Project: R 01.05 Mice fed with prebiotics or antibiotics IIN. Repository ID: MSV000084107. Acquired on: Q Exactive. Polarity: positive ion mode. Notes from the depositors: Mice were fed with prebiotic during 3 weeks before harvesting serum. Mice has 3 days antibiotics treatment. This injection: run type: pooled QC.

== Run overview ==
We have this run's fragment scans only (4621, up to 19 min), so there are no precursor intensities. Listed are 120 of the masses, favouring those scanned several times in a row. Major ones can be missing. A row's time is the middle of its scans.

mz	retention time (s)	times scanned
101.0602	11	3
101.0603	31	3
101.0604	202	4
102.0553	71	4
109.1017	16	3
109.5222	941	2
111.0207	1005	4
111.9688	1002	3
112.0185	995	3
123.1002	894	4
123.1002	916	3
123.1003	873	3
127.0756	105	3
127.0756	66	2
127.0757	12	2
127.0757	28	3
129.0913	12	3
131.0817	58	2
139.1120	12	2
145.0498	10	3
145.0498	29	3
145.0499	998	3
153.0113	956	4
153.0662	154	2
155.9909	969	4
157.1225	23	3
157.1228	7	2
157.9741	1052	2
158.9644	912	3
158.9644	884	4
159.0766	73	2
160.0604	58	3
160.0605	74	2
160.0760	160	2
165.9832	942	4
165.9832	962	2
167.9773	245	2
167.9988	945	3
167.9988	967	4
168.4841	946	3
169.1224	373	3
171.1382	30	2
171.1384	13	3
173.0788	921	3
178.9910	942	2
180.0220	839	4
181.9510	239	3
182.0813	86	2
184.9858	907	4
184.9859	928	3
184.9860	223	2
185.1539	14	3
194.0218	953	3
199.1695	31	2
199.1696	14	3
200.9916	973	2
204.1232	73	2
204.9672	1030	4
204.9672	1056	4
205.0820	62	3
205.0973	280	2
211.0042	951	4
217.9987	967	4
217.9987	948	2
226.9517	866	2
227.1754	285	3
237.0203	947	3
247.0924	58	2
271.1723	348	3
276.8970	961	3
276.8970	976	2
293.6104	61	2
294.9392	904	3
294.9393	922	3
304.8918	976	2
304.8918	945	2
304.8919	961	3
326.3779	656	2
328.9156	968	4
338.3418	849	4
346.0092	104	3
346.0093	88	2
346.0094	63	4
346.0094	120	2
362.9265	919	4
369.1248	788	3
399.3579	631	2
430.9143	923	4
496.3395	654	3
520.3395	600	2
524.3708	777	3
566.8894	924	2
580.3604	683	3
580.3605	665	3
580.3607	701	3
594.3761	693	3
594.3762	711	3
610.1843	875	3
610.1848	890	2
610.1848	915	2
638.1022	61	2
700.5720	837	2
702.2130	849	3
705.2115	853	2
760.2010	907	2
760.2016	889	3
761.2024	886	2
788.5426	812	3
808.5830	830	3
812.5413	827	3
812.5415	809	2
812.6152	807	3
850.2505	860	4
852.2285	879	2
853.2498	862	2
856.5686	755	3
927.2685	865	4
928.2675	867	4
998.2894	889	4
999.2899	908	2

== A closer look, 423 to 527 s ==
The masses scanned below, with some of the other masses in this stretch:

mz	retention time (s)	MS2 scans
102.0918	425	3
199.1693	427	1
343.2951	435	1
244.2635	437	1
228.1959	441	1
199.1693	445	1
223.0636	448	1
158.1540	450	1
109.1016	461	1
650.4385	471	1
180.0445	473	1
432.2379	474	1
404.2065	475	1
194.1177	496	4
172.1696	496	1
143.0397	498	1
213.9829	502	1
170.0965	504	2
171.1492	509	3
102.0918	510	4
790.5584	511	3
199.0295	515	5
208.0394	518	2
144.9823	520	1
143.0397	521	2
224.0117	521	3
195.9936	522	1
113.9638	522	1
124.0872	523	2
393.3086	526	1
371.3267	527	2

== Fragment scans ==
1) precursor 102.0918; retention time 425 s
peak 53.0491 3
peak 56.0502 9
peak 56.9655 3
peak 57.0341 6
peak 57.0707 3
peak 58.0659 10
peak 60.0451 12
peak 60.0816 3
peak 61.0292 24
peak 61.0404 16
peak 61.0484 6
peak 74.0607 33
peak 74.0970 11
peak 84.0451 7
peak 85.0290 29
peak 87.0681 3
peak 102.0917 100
Ion formula C5H12NO+; adduct and structure open. Estimated probability 0.91.
Peak formulas, by exact mass: m/z 56.0502 C3H6N+ loss of C2H6O | m/z 57.0341 C3H5O+ loss of C2H7N | m/z 57.0707 C4H9+ loss of CH3NO | m/z 58.0659 C3H8N+ loss of C2H4O | m/z 60.0451 C2H6NO+ loss of C3H6 | m/z 60.0816 C3H10N+ loss of C2H2O | m/z 74.0607 C3H8NO+ loss of C2H4 | m/z 74.0970 C4H12N+ loss of CO | m/z 102.0917 C5H12NO+ (precursor)

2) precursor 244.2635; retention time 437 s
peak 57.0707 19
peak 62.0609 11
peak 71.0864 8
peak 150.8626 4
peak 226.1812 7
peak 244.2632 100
Ion C15H34NO+, likely [M+H]+ of C15H33NO; structure open. Estimated probability 0.83.
Peak formulas, by exact mass: m/z 57.0707 C4H9+ | m/z 62.0609 C2H8NO+ | m/z 71.0864 C5H11+ | m/z 244.2632 C15H34NO+ (precursor)
Candidates for C15H33NO [M+H]+, with the chance of each: laurixamine, CCCCCCCCCCCCOCCCN: 0.31 | 2-(11-methyldodecoxy)ethanamine, CC(C)CCCCCCCCCCOCCN: 0.07 | 2-tridecoxyethanamine, CCCCCCCCCCCCCOCCN: 0.07 | something else: 0.55

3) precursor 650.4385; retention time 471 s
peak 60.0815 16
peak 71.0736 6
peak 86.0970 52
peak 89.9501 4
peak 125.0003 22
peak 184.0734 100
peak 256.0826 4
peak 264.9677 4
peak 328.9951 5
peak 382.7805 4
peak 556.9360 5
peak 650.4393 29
Tentatively the lipid PC 25:1;O (C33H65NO9P, [M]+). Estimated probability 0.70.
Peak formulas, by exact mass: m/z 60.0815 C3H10N+ | m/z 86.0970 C5H12N+ | m/z 125.0003 C2H6O4P+ | m/z 184.0734 C5H15NO4P+ | m/z 256.0826 C11H14NO6+ | m/z 650.4393 C33H65NO9P+ (precursor)

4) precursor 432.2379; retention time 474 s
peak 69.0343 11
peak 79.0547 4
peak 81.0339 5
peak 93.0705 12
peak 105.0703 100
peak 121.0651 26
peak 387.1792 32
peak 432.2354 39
Ion formula probably C24H34NO6+. Estimated probability 0.85.
Peak formulas, by exact mass: m/z 69.0343 C4H5O+ | m/z 79.0547 C6H7+ | m/z 81.0339 C5H5O+ | m/z 93.0705 C7H9+ | m/z 105.0703 C8H9+ | m/z 121.0651 C8H9O+ | m/z 432.2354 C24H34NO6+ (precursor)

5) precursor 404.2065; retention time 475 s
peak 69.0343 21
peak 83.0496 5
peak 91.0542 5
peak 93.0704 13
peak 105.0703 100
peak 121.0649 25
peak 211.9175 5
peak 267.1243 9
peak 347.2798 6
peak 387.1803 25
Ion C22H30NO6+, likely [M+NH4]+ of C22H26O6; structure open. Estimated probability 0.95.
Peak formulas, by exact mass: m/z 69.0343 C4H5O+ | m/z 83.0496 C5H7O+ | m/z 91.0542 C7H7+ | m/z 93.0704 C7H9+ | m/z 105.0703 C8H9+ | m/z 121.0649 C8H9O+ | m/z 267.1243 C14H19O5+ | m/z 387.1803 C22H27O6+ loss of NH3
Candidates for C22H26O6 [M+NH4]+, with the chance of each: Cc1ccc(C2OC3COC(c4ccc(C)cc4)OC3C(C(O)CO)O2)cc1: 0.47 | Cc1cccc(C2OC3COC(c4cccc(C)c4)OC3C(C(O)CO)O2)c1: 0.06 | Cc1ccccc1C1OC2COC(c3ccccc3C)OC2C(C(O)CO)O1: 0.05 | Cc1ccc(C2OCC(C3OC(c4ccc(C)cc4)OC3C(O)CO)O2)cc1: 0.04 | something else: 0.38

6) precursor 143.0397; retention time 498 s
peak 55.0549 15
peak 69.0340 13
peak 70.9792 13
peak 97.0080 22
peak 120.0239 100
No formula scored well. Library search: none.

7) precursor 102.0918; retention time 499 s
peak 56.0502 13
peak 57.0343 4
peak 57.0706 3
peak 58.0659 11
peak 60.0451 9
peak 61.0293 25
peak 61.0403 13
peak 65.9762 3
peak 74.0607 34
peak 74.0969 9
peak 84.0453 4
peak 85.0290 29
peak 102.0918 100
Ion formula C5H12NO+; adduct and structure open. Estimated probability 0.91.
Peak formulas, by exact mass: m/z 56.0502 C3H6N+ loss of C2H6O | m/z 57.0343 C3H5O+ loss of C2H7N | m/z 57.0706 C4H9+ loss of CH3NO | m/z 58.0659 C3H8N+ loss of C2H4O | m/z 60.0451 C2H6NO+ loss of C3H6 | m/z 74.0607 C3H8NO+ loss of C2H4 | m/z 74.0969 C4H12N+ loss of CO | m/z 102.0918 C5H12NO+ (precursor)

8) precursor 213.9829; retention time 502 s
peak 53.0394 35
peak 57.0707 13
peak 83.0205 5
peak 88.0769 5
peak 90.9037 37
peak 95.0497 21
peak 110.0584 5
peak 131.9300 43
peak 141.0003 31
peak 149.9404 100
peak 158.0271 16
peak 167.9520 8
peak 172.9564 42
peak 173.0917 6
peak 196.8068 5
No formula scored well. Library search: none.

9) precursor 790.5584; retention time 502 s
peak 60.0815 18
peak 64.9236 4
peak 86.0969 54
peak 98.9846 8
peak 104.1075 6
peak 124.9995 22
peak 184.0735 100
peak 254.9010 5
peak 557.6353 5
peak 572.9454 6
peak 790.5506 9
Tentatively the lipid PC 34:2;O2 (C42H80NO10P, [M+H]+). Estimated probability 0.63.
Peak formulas, by exact mass: m/z 60.0815 C3H10N+ | m/z 86.0969 C5H12N+ | m/z 98.9846 H4O4P+ | m/z 104.1075 C5H14NO+ | m/z 124.9995 C2H6O4P+ | m/z 184.0735 C5H15NO4P+

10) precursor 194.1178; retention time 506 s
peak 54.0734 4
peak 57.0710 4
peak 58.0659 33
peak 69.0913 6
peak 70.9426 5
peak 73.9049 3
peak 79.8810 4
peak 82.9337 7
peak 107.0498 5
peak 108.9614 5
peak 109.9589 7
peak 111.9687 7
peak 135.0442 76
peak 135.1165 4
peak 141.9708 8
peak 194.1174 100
Ion formula probably C11H16NO2+. This spectrum alone may not be enough to confirm it. Estimated probability 0.67.
Peak formulas, by exact mass: m/z 57.0710 C4H9+ | m/z 58.0659 C3H8N+ | m/z 107.0498 C7H7O+ loss of C4H9NO | m/z 135.0442 C8H7O2+ loss of C3H9N | m/z 135.1165 C10H15+ loss of CHNO2 | m/z 194.1174 C11H16NO2+ (precursor)

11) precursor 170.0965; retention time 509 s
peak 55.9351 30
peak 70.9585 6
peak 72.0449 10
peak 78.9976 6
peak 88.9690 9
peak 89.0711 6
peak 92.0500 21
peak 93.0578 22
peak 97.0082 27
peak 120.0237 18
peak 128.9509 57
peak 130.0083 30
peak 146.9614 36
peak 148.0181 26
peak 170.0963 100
Ion formula probably C12H12N+. Some main peaks are unassigned, so the spectrum may be mixed.

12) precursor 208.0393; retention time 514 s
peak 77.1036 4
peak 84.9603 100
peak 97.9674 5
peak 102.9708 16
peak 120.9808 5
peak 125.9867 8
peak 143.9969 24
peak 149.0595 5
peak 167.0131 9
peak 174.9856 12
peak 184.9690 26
Reads as calcium adduct ion (CaC7H10N3O2+). Estimated probability 0.66.

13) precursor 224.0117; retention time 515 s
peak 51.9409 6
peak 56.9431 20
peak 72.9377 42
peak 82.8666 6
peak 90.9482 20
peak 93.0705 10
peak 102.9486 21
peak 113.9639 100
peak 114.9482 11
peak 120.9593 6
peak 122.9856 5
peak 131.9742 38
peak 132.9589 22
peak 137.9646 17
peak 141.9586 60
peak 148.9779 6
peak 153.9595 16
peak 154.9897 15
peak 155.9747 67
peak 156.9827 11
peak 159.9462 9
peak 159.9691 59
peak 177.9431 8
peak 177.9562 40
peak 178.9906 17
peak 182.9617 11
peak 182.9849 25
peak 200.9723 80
Likely inorganic or metal-containing ion. Estimated probability 0.80.

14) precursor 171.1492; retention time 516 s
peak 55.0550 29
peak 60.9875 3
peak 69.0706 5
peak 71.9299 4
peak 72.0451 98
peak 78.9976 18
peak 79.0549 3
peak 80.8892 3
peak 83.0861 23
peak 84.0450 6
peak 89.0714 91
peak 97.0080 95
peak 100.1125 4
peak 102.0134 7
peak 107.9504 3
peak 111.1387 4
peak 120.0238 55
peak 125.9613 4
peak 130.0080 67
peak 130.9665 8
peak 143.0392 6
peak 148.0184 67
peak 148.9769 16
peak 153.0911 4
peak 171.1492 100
Ion C9H19N2O+, likely [M+H]+ of C9H18N2O; structure open.

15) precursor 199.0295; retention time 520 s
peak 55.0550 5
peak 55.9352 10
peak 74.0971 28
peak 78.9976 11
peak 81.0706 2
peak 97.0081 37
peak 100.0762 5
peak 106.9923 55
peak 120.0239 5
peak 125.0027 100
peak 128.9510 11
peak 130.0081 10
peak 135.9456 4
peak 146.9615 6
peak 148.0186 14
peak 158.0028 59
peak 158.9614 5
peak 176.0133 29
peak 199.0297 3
No formula scored well. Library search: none.

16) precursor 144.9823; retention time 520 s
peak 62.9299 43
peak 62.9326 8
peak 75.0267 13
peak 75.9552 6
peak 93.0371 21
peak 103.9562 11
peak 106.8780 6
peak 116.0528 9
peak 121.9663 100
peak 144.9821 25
Likely inorganic or metal-containing ion. This scan alone may not settle the call. Estimated probability 0.78.

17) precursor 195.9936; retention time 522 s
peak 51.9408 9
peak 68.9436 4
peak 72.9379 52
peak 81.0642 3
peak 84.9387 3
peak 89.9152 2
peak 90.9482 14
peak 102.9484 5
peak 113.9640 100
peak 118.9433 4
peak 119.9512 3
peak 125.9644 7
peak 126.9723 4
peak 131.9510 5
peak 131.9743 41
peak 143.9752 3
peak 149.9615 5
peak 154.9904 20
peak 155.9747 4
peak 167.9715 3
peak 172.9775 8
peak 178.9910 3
Likely inorganic or metal-containing ion. Estimated probability 0.80.

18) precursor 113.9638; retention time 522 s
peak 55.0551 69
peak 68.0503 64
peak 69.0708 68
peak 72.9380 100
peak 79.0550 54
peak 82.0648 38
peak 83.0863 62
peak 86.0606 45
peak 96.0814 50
Reads as iron adduct ion (FeC2H4NO+). This scan alone may not settle the call. Estimated probability 0.95.

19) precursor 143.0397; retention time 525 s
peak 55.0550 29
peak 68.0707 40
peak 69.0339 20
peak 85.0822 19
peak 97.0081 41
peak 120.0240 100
No formula scored well. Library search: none.

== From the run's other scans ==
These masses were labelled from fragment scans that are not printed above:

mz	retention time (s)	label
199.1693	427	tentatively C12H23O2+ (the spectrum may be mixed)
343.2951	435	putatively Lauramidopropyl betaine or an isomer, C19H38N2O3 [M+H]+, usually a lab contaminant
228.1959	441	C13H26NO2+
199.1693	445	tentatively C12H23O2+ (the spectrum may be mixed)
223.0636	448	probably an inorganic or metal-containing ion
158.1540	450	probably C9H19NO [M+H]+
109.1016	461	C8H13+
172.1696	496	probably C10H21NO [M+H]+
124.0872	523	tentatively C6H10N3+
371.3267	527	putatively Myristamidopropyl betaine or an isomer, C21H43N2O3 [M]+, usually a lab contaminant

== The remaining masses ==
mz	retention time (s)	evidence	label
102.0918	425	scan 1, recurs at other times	C5H12NO+ (perhaps background, or a peak's tail)
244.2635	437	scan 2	probably C15H33NO [M+H]+
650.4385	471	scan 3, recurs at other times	tentatively PC 25:1;O, C33H65NO9P [M]+ (perhaps background, or a peak's tail)
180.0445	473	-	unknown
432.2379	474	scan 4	tentatively C24H34NO6+
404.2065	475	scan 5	probably C22H26O6 [M+NH4]+
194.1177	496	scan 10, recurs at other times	tentatively C11H16NO2+ (perhaps background, or a peak's tail)
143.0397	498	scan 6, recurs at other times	unknown (perhaps background, or a peak's tail)
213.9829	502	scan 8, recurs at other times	unknown (perhaps background, or a peak's tail)
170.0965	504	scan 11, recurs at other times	tentatively C12H12N+ (the spectrum may be mixed) (perhaps background, or a peak's tail)
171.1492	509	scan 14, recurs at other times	probably C9H18N2O [M+H]+ (perhaps background, or a peak's tail)
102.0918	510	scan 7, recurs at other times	C5H12NO+ (perhaps background, or a peak's tail)
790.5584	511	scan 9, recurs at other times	tentatively PC 34:2;O2, C42H80NO10P [M+H]+ (perhaps background, or a peak's tail)
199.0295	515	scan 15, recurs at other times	unknown (perhaps background, or a peak's tail)
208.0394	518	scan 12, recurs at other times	probably a calcium adduct ion (perhaps background, or a peak's tail)
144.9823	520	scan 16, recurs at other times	probably an inorganic or metal-containing ion (perhaps background, or a peak's tail)
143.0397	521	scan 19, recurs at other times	unknown (perhaps background, or a peak's tail)
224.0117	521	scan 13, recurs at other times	probably an inorganic or metal-containing ion (perhaps background, or a peak's tail)
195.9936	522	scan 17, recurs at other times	probably an inorganic or metal-containing ion (perhaps background, or a peak's tail)
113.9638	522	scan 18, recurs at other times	probably an iron adduct ion (perhaps background, or a peak's tail)
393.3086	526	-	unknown